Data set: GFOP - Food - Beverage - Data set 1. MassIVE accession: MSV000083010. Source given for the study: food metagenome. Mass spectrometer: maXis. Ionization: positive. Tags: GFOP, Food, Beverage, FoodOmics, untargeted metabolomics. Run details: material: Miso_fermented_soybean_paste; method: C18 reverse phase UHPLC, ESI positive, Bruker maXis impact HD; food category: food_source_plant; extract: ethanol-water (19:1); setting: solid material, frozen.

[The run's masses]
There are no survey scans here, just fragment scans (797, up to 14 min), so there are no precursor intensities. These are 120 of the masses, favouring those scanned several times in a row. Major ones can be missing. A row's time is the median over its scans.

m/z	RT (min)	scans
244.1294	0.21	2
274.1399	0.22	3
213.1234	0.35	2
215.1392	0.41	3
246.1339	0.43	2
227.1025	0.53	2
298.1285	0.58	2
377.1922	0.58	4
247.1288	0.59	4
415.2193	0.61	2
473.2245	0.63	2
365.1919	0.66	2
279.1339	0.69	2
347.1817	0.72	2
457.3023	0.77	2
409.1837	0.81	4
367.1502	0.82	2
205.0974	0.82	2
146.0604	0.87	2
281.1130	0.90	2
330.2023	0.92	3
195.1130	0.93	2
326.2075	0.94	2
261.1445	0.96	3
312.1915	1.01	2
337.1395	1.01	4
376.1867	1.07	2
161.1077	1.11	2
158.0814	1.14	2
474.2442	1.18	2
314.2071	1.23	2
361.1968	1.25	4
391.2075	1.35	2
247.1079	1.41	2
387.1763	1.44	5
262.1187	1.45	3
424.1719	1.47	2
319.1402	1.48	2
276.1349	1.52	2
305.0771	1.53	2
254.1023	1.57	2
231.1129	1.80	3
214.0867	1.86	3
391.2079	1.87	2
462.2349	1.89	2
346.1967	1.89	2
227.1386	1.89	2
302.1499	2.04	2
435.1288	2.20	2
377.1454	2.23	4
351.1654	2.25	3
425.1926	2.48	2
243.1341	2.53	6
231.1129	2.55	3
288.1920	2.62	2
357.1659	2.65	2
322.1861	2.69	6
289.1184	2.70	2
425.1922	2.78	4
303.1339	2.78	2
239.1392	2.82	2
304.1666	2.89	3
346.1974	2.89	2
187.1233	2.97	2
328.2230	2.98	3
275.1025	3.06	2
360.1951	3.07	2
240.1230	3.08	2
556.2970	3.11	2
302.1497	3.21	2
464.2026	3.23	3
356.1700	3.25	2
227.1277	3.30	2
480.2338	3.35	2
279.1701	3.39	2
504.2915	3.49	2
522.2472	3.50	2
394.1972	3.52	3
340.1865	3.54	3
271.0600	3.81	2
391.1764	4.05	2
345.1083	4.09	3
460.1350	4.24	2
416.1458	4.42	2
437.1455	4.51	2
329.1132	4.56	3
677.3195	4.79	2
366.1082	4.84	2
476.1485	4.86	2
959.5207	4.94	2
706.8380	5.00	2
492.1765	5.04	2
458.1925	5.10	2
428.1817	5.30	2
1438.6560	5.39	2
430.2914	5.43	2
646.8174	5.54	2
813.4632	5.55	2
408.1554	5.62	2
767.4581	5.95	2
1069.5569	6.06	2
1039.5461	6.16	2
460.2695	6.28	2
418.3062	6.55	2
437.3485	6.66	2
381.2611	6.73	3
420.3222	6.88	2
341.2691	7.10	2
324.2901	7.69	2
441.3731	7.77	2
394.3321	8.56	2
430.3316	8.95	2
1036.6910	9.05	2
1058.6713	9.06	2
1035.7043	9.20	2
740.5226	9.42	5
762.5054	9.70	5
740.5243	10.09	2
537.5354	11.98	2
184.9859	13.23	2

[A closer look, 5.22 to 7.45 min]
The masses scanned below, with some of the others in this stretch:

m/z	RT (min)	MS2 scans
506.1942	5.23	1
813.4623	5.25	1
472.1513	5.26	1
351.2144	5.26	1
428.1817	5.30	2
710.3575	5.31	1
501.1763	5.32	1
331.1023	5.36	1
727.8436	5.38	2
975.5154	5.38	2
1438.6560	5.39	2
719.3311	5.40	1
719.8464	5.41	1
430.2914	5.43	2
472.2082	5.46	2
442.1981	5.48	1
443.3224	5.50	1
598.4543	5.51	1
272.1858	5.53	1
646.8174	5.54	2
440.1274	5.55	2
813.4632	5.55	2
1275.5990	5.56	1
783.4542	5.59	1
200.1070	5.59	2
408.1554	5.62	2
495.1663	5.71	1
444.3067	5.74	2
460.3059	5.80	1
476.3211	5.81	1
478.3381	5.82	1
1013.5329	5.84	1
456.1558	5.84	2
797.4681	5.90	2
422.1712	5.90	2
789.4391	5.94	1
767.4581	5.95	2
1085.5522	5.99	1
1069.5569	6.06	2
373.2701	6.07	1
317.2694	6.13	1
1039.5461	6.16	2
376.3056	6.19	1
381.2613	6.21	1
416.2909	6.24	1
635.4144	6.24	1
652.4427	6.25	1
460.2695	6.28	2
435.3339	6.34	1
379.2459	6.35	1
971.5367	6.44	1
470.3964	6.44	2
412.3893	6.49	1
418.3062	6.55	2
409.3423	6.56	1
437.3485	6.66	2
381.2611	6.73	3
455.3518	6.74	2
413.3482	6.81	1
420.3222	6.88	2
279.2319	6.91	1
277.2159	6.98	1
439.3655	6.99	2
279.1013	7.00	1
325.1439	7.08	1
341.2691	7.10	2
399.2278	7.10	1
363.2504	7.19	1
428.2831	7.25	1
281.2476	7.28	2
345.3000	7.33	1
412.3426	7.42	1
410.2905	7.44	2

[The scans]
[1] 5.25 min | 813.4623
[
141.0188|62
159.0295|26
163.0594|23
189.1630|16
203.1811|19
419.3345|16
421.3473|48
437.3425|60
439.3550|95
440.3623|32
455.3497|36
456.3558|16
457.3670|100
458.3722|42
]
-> The ion is C42H69O15+. This scan alone may not settle the call.

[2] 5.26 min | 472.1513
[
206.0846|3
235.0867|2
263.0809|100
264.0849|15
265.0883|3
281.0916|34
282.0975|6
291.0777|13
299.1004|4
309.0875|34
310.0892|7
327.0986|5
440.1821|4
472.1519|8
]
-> Ion C26H22N3O6+, likely [M+H]+ of C26H21N3O6; structure open.

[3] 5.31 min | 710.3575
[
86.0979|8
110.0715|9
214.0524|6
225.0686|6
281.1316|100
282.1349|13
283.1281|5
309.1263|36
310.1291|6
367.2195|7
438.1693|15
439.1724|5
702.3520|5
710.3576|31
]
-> Formula C38H44FN9O4 ([M+H]+), rings plus double bonds: 21. No structure assigned.
Annotated peaks: 710.3576 = C38H45FN9O4+ (precursor); 281.1316 = C14H18FN2O3+; 225.0686 = C10H10FN2O3+; 110.0715 = C5H8N3+

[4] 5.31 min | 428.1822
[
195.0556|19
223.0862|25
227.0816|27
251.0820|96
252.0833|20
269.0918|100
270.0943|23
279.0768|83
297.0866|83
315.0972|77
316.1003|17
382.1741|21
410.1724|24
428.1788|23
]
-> Ion C22H26N3O6+, likely [M+H]+ of C22H25N3O6; structure open.

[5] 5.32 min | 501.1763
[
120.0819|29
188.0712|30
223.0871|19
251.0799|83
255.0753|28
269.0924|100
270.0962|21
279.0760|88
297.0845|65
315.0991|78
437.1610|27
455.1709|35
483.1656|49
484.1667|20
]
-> Mass differences fit CH2O2 to 455.1709, CH2O2 + H2O to 437.1610.

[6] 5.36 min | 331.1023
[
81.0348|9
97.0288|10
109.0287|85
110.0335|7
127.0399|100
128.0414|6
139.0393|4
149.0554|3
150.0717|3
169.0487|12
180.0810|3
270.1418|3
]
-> The ion is C14H19O9+. Likely class: Carboxylic acids and derivatives.
Ranked candidates for C14H20O10 [M+H-H2O]+: 0.18 CC(=O)OCC1OC(O)C(OC(C)=O)C(OC(C)=O)C1OC(C)=O; 0.82 not listed
Annotated peaks: 139.0393 = C7H7O3+; 127.0399 = C6H7O3+; 109.0287 = C6H5O2+; 97.0288 = C5H5O2+

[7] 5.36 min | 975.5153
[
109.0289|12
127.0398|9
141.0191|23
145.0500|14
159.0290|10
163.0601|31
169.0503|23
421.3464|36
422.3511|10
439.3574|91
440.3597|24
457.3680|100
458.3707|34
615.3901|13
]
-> Ion C48H79O20+, likely [M+H]+ of C48H78O20; structure open.
Annotated peaks: 615.3901 = C36H55O8+; 457.3680 = C30H49O3+; 439.3574 = C30H47O2+; 421.3464 = C30H45O+; 169.0503 = C8H9O4+; 163.0601 = C6H11O5+; 159.0290 = C6H7O5+; 145.0500 = C6H9O4+; 141.0191 = C6H5O4+; 127.0398 = C6H7O3+; 109.0289 = C6H5O2+

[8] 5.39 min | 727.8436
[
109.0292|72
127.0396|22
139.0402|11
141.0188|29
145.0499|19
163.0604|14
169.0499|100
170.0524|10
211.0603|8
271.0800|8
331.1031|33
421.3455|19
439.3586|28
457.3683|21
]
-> Fragments with one fitting formula: 141.0188 C6H5O4+, 127.0396 C6H7O3+, 109.0292 C6H5O2+.

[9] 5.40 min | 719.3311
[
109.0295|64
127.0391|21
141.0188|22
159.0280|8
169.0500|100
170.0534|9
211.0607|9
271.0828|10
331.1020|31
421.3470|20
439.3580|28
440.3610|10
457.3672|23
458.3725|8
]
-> Fragments with one fitting formula: 141.0188 C6H5O4+, 127.0391 C6H7O3+.

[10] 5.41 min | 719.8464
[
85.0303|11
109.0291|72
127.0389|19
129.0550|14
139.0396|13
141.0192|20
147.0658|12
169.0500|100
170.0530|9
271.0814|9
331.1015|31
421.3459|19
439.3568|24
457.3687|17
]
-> Fragments with one fitting formula: 147.0658 C6H11O4+, 141.0192 C6H5O4+, 139.0396 C7H7O3+, 129.0550 C6H9O3+, 109.0291 C6H5O2+.

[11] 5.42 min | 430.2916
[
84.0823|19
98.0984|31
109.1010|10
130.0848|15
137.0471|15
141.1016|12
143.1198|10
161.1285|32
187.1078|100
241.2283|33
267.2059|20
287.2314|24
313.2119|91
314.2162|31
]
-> Fragments with one fitting formula: 109.1010 C8H13+.

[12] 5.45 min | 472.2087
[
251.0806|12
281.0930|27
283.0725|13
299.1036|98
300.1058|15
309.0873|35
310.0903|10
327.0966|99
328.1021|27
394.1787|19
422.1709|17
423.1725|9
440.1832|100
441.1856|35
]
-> Ion C24H30N3O7+, likely [M+H]+ of C24H29N3O7; structure open.
Annotated peaks: 440.1832 = C23H26N3O6+ (loss of CH4O); 422.1709 = C23H24N3O5+; 309.0873 = C17H13N2O4+; 299.1036 = C16H15N2O4+; 283.0725 = C15H11N2O4+; 281.0930 = C16H13N2O3+; 251.0806 = C12H13NO5+•

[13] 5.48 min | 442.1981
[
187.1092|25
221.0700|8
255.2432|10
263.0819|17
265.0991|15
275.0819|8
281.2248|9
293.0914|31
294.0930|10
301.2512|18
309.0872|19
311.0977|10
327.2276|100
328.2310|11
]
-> Ion formula probably C23H28N3O6+. Some main peaks are unassigned, so the spectrum may be mixed.

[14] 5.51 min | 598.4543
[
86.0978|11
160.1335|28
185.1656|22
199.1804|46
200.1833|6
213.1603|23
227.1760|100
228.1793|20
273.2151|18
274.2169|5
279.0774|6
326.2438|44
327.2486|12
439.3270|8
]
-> Ion formula probably C31H60N5O6+.
Ranked candidates for C31H59N5O6 [M+H]+: 0.07 CCCNC(C)C(=O)N(CCC)C(C)C(=O)N(CCC)C(C)C(=O)N(CCC)C(C)C(=O)N(CCC)C(C)C(=O)OC; 0.04 CCC(C)C(C(CC(=O)N1CCCC1C(OC)C(C)C(N)=O)OC)N(C)C(=O)C(NC(=O)C(C(C)C)N(C)C)C(C)C; 0.89 not listed
Annotated peaks: 326.2438 = C17H32N3O3+; 227.1760 = C12H23N2O2+; 213.1603 = C11H21N2O2+; 199.1804 = C11H23N2O+; 185.1656 = C10H21N2O+; 160.1335 = C8H18NO2+

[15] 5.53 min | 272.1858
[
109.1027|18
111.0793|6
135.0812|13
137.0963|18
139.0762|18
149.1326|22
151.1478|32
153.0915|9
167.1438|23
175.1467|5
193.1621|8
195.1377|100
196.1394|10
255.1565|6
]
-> Ion C14H26NO4+, likely [M+NH4]+ of C14H22O4; structure open.
Ranked candidates for C14H22O4 [M+NH4]+: 0.16 CCC1(C(C)C)OC(=O)C(=C(C)OC(C)=O)C1C; 0.06 CC(C)(C)CC(C)(C)C1=CC(=O)OC1CC(=O)O; 0.05 CCC1(CC)OC(=O)C(=C(C)OC(C)=O)C1(C)C; 0.73 not listed
Annotated peaks: 195.1377 = C12H19O2+ (loss of C2H7NO2); 167.1438 = C11H19O+; 153.0915 = C9H13O2+; 151.1478 = C11H19+; 149.1326 = C11H17+; 139.0762 = C8H11O2+; 137.0963 = C9H13O+; 135.0812 = C9H11O+

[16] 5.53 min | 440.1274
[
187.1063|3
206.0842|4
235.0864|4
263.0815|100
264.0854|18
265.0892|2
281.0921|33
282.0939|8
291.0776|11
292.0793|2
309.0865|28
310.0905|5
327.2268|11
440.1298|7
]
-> Ion C22H22N3O5S+, likely [M+H]+ of C22H21N3O5S; structure open.
Ranked candidates for C22H21N3O5S [M+H]+: 0.22 CSCCC(NC(=O)c1cc2c([nH]c3ccccc32)c(-c2ccc(CO)o2)n1)C(=O)O (in silico); 0.78 not listed
Annotated peaks: 440.1298 = C22H22N3O5S+ (precursor); 291.0776 = C17H11N2O3+; 281.0921 = C16H13N2O3+; 263.0815 = C16H11N2O2+; 235.0864 = C15H11N2O+

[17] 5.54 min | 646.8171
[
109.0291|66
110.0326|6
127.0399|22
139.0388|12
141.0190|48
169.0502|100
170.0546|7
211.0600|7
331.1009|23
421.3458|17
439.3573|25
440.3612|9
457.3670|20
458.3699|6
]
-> Fragments with one fitting formula: 169.0502 C8H9O4+, 141.0190 C6H5O4+, 127.0399 C6H7O3+, 109.0291 C6H5O2+.

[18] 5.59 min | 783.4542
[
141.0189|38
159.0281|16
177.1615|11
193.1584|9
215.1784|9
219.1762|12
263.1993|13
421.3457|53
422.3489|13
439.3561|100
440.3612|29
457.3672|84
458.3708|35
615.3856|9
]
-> The ion is C41H67O14+. This scan alone may not settle the call.

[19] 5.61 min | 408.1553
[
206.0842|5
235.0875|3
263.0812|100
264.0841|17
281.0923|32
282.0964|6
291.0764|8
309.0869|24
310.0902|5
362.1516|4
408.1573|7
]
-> Ion C22H22N3O5+, likely [M+H]+ of C22H21N3O5; structure open.

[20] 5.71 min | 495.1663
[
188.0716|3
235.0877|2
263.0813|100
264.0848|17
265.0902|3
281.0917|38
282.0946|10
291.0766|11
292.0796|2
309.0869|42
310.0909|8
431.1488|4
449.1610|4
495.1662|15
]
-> Ion C28H23N4O5+, likely [M+H]+ of C28H22N4O5; structure open.
Ranked candidates for C28H22N4O5 [M+H]+: 0.19 O=C(NC(Cc1c[nH]c2ccccc12)C(=O)O)c1cc2c([nH]c3ccccc32)c(-c2ccc(CO)o2)n1 (in silico); 0.81 not listed
Annotated peaks: 495.1662 = C28H23N4O5+ (precursor); 449.1610 = C27H21N4O3+ (loss of CH2O2); 309.0869 = C17H13N2O4+; 291.0766 = C17H11N2O3+; 263.0813 = C16H11N2O2+

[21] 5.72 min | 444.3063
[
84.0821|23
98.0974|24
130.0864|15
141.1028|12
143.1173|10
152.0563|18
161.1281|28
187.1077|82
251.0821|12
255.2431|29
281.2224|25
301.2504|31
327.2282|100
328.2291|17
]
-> Ranked ion formulas (unconfirmed): C22H42N3O6+, score 0.71. The first would be C22H41N3O6 as [M+H]+. If C22H42N3O6+: peaks explained: 327.2282 C17H31N2O4+, 301.2504 C16H33N2O3+, 281.2224 C16H29N2O2+, 255.2431 C15H31N2O+, 187.1077 C8H15N2O3+, 161.1281 C7H17N2O2+, 152.0563 C4H10NO5+, 141.1028 C7H13N2O+, 130.0864 C6H12NO2+, 98.0974 C6H12N+.

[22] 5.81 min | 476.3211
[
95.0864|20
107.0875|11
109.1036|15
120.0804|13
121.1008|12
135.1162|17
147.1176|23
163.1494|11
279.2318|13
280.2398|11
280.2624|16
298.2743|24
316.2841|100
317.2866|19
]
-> Fragments with one fitting formula: 147.1176 C11H15+, 95.0864 C7H11+.

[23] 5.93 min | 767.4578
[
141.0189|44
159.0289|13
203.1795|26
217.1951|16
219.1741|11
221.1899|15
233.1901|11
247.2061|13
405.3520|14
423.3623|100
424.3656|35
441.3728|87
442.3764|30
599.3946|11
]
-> Likely Soyasaponin IV, CC1(C)CC(O)C2(C)CCC3(C)C(=CCC4C5(C)CCC(OC6OC(C(=O)O)C(O)C(O)C6OC6OCC(O)C(O)C6O)C(C)(CO)C5CCC43C)C2C1 or a close isomer (C41H66O13, [M+H]+).
Ranked candidates for C41H66O13 [M+H]+: 0.31 Soyasaponin IV, CC1(C)CC(O)C2(C)CCC3(C)C(=CCC4C5(C)CCC(OC6OC(C(=O)O)C(O)C(O)C6OC6OCC(O)C(O)C6O)C(C)(CO)C5CCC43C)C2C1; 0.05 CC1(C)CC(O)C2(C)CCC3(C)C(=CCC4C5(C)CCC(OC6OC(C(=O)O)C(O)C(O)C6OC6OC(CO)C(O)C6O)C(C)(CO)C5CCC43C)C2C1; 0.64 not listed
Annotated peaks: 599.3946 = C36H55O7+; 441.3728 = C30H49O2+; 423.3623 = C30H47O+; 405.3520 = C30H45+; 247.2061 = C17H27O+; 233.1901 = C16H25O+; 221.1899 = C15H25O+; 219.1741 = C15H23O+; 217.1951 = C16H25+; 203.1795 = C15H23+; 159.0289 = C6H7O5+; 141.0189 = C6H5O4+

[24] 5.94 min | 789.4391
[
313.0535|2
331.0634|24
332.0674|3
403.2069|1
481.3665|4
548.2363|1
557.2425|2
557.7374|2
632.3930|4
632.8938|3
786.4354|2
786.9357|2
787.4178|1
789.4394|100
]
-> Appears at about the same time as scan 23, and together they fit one molecule, C41H66O13, as [M+H]+ there and [M+Na]+ here. Likely Soyasaponin IV, CC1(C)CC(O)C2(C)CCC3(C)C(=CCC4C5(C)CCC(OC6OC(C(=O)O)C(O)C(O)C6OC6OCC(O)C(O)C6O)C(C)(CO)C5CCC43C)C2C1 or a close isomer (C41H66O13, [M+Na]+).
Ranked candidates for C41H66O13 [M+Na]+: 0.32 Soyasaponin IV, CC1(C)CC(O)C2(C)CCC3(C)C(=CCC4C5(C)CCC(OC6OC(C(=O)O)C(O)C(O)C6OC6OCC(O)C(O)C6O)C(C)(CO)C5CCC43C)C2C1; 0.04 CC1(C)CC(O)C2(C)CCC3(C)C(=CCC4C5(C)CCC(OC6OC(C(=O)O)C(O)C(O)C6OC6OC(CO)C(O)C6O)C(C)(CO)C5CCC43C)C2C1; 0.64 not listed
Annotated peaks: 789.4394 = C41H66NaO13+ (precursor); 481.3665 = C30H50NaO3+; 403.2069 = C30H27O+; 331.0634 = C11H16NaO10+; 313.0535 = C11H14NaO9+

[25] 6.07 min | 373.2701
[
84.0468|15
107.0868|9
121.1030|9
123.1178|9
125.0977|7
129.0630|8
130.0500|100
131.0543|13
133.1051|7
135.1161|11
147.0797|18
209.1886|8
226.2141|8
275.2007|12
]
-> Ion C19H37N2O5+, likely [M+H]+ of C19H36N2O5; structure open. Likely class: Carboxylic acids and derivatives.
Annotated peaks: 275.2007 = C18H27O2+; 130.0500 = C5H8NO3+; 123.1178 = C9H15+; 107.0868 = C8H11+

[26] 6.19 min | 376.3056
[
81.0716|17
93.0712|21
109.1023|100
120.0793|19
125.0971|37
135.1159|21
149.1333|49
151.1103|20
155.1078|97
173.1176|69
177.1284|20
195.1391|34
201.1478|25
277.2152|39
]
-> Ion C20H42NO5+, likely [M+NH4]+ of C20H38O5; structure open.
Annotated peaks: 195.1391 = C12H19O2+; 177.1284 = C12H17O+; 173.1176 = C9H17O3+; 155.1078 = C9H15O2+; 149.1333 = C11H17+; 125.0971 = C8H13O+; 109.1023 = C8H13+

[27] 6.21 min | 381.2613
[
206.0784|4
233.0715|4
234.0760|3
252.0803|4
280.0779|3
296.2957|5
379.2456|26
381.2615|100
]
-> Elutes with scan 26, and the two masses fit one molecule, C20H38O5, as [M+NH4]+ there and [M+Na]+ here. So this ion is probably C20H38NaO5+.

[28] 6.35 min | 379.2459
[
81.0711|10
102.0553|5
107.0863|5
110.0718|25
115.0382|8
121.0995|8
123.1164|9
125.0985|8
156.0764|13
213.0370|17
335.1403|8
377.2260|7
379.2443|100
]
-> Fragments with one fitting formula: 110.0718 C5H8N3+, 107.0863 C8H11+, 102.0553 C4H8NO2+. Possible markers: 110.0718 (histidine immonium).

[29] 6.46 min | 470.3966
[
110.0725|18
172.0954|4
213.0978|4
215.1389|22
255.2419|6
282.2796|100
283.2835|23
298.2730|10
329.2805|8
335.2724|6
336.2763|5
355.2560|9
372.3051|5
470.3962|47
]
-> Ranked ion formulas (unconfirmed): C26H52N3O4+, score 0.60. The first would be C26H51N3O4 as [M+H]+. If C26H52N3O4+: fragment formulas: 329.2805 C18H37N2O3+, 282.2796 C18H36NO+, 215.1389 C10H19N2O3+, 110.0725 C5H8N3+.

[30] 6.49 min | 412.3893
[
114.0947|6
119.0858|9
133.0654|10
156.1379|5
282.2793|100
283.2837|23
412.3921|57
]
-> Fragments with one fitting formula: 119.0858 C9H11+. Ranked ion formulas (unconfirmed): C24H50N3O2+, score 0.33.

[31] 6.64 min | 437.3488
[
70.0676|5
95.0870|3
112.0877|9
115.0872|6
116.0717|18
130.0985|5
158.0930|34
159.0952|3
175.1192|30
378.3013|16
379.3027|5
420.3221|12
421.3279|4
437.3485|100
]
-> A weak lead: FA 18:2 amide of arginine, C24H44N4O3, [M+H]+.
Annotated peaks: 437.3485 = C24H45N4O3+ (precursor); 420.3221 = C24H42N3O3+ (loss of NH3); 378.3013 = C23H40NO3+ (loss of CH5N3); 175.1192 = C6H15N4O2+; 158.0930 = C6H12N3O2+; 130.0985 = C5H12N3O+; 116.0717 = C5H10NO2+; 115.0872 = C5H11N2O+; 112.0877 = C5H10N3+

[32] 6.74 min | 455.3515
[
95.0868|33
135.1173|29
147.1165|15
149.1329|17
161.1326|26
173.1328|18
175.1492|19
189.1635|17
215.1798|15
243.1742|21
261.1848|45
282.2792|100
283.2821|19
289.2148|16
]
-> The ion is C30H47O3+. Likely class: Prenol lipids.
Annotated peaks: 261.1848 = C17H25O2+; 243.1742 = C17H23O+; 215.1798 = C16H23+; 189.1635 = C14H21+; 175.1492 = C13H19+; 173.1328 = C13H17+; 161.1326 = C12H17+; 149.1329 = C11H17+; 147.1165 = C11H15+; 135.1173 = C10H15+; 95.0868 = C7H11+

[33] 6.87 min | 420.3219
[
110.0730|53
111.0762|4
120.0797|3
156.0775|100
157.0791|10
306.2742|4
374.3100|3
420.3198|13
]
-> A weak lead: FA 18:1 amide of histidine, C24H41N3O3, [M+H]+.
Annotated peaks: 420.3198 = C24H42N3O3+ (precursor); 156.0775 = C6H10N3O2+

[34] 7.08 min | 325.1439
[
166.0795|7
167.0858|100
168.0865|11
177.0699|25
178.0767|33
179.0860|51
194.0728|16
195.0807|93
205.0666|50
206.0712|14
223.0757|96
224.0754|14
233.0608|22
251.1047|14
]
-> Ion C20H21O4+, likely [M+H]+ of C20H20O4; structure open.
Ranked candidates for C20H20O4 [M+H]+: 0.34 diethyl (E)-2,3-diphenylbut-2-enedioate, CCOC(=O)C(=C(C(=O)OCC)c1ccccc1)c1ccccc1; 0.66 not listed
Annotated peaks: 223.0757 = C15H11O2+; 195.0807 = C14H11O+; 194.0728 = C14H10O+•; 179.0860 = C14H11+; 177.0699 = C14H9+; 167.0858 = C13H11+

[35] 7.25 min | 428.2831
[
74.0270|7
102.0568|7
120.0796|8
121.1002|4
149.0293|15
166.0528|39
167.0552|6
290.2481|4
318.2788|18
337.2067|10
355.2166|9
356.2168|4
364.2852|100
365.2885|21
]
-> Ion C23H42NO4S+, likely [M+H]+ of C23H41NO4S; structure open. Likely class: Carboxylic acids and derivatives.
Annotated peaks: 364.2852 = C22H38NO3+ (loss of CH4OS); 290.2481 = C19H32NO+; 166.0528 = C5H12NO3S+; 149.0293 = C8H7NS+•

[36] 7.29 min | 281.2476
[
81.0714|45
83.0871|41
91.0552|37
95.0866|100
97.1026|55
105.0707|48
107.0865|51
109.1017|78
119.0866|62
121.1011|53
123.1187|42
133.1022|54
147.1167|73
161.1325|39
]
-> The ion is C18H33O2+. Likely class: Fatty Acyls.
Annotated peaks: 147.1167 = C11H15+; 133.1022 = C10H13+; 121.1011 = C9H13+; 119.0866 = C9H11+; 109.1017 = C8H13+; 107.0865 = C8H11+; 105.0707 = C8H9+; 95.0866 = C7H11+; 91.0552 = C7H7+

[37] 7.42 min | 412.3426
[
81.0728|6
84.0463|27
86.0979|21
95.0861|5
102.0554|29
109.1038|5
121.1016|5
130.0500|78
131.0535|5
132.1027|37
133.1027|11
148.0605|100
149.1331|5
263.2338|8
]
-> The ion is C24H46NO4+. Likely class: Carboxylic acids and derivatives.
Annotated peaks: 149.1331 = C11H17+; 148.0605 = C5H10NO4+; 132.1027 = C6H14NO2+; 130.0500 = C5H8NO3+; 121.1016 = C9H13+; 102.0554 = C4H8NO2+; 95.0861 = C7H11+

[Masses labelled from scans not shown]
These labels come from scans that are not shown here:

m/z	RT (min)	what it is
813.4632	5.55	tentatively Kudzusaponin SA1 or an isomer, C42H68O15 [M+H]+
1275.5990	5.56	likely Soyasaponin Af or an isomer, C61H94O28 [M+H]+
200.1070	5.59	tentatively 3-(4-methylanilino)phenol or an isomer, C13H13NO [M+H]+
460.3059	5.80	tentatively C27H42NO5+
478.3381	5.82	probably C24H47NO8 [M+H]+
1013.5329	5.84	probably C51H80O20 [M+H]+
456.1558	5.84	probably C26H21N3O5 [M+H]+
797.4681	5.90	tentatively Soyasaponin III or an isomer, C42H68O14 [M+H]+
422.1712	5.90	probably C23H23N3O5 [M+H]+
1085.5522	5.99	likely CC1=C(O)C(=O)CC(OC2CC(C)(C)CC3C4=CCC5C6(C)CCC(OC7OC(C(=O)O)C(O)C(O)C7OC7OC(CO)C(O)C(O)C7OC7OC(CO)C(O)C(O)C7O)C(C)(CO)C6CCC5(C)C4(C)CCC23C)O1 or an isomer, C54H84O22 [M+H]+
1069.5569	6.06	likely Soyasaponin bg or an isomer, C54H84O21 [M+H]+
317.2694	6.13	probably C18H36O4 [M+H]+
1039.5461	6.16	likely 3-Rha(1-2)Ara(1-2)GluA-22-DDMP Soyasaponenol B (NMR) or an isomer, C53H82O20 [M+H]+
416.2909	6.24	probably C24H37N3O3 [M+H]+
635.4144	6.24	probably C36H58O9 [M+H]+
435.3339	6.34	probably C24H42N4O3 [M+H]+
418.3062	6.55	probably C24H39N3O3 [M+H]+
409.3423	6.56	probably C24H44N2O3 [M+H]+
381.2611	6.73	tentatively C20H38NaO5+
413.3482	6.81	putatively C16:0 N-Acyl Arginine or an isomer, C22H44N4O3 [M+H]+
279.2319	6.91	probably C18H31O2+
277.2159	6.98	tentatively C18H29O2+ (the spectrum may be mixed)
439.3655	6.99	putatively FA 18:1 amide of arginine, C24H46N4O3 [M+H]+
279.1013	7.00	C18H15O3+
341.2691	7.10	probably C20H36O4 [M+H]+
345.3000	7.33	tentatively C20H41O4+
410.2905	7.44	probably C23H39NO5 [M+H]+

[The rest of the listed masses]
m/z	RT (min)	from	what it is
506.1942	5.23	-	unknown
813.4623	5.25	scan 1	probably C42H69O15+
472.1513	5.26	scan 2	probably C26H21N3O6 [M+H]+
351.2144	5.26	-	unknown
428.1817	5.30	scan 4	probably C22H25N3O6 [M+H]+
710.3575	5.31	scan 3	probably C38H44FN9O4 [M+H]+
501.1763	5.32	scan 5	unknown
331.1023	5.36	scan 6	C14H19O9+
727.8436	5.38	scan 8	unknown
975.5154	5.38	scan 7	probably C48H78O20 [M+H]+
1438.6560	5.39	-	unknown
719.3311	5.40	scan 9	unknown
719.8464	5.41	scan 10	unknown
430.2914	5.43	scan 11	unknown
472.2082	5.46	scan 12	probably C24H29N3O7 [M+H]+
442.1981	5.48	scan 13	tentatively C23H28N3O6+ (the spectrum may be mixed)
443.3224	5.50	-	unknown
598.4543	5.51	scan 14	tentatively C31H60N5O6+
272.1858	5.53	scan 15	probably C14H22O4 [M+NH4]+
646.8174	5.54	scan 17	unknown
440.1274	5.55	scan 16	probably C22H21N3O5S [M+H]+
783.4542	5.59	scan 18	probably C41H67O14+
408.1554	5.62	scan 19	probably C22H21N3O5 [M+H]+
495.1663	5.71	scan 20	probably C28H22N4O5 [M+H]+
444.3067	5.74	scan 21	unknown
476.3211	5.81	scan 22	unknown
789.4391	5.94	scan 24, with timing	probably [M+Na]+ of the molecule that gives 767.4581 (likely Soyasaponin IV or an isomer)
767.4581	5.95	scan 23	likely Soyasaponin IV or an isomer, C41H66O13 [M+H]+
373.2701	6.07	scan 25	probably C19H36N2O5 [M+H]+
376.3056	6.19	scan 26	probably C20H38O5 [M+NH4]+
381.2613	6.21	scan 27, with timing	probably [M+Na]+ of the molecule that gives 376.3056 (C20H38O5)
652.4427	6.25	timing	probably [M+NH4]+ of the molecule that gives 635.4144 (C36H58O9)
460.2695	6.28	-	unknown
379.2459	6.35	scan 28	unknown
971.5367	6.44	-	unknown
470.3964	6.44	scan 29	unknown
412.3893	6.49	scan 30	unknown
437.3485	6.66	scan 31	tentatively FA 18:2 amide of arginine, C24H44N4O3 [M+H]+
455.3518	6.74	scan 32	C30H47O3+
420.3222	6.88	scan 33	tentatively FA 18:1 amide of histidine, C24H41N3O3 [M+H]+
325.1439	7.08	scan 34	probably C20H20O4 [M+H]+
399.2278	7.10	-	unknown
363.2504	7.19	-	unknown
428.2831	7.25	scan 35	probably C23H41NO4S [M+H]+
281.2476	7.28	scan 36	C18H33O2+
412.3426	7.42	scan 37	C24H46NO4+

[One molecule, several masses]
- At 5.95 min, 2 masses probably come from one molecule, likely Soyasaponin IV or an isomer (C41H66O13): 767.4581 [M+H]+ and 789.4391 [M+Na]+.
- At 6.19 min, 2 masses probably come from one molecule, C20H38O5: 376.3056 [M+NH4]+ and 381.2613 [M+Na]+.
- At 6.24 min, 2 masses probably come from one molecule, C36H58O9: 635.4144 [M+H]+ and 652.4427 [M+NH4]+.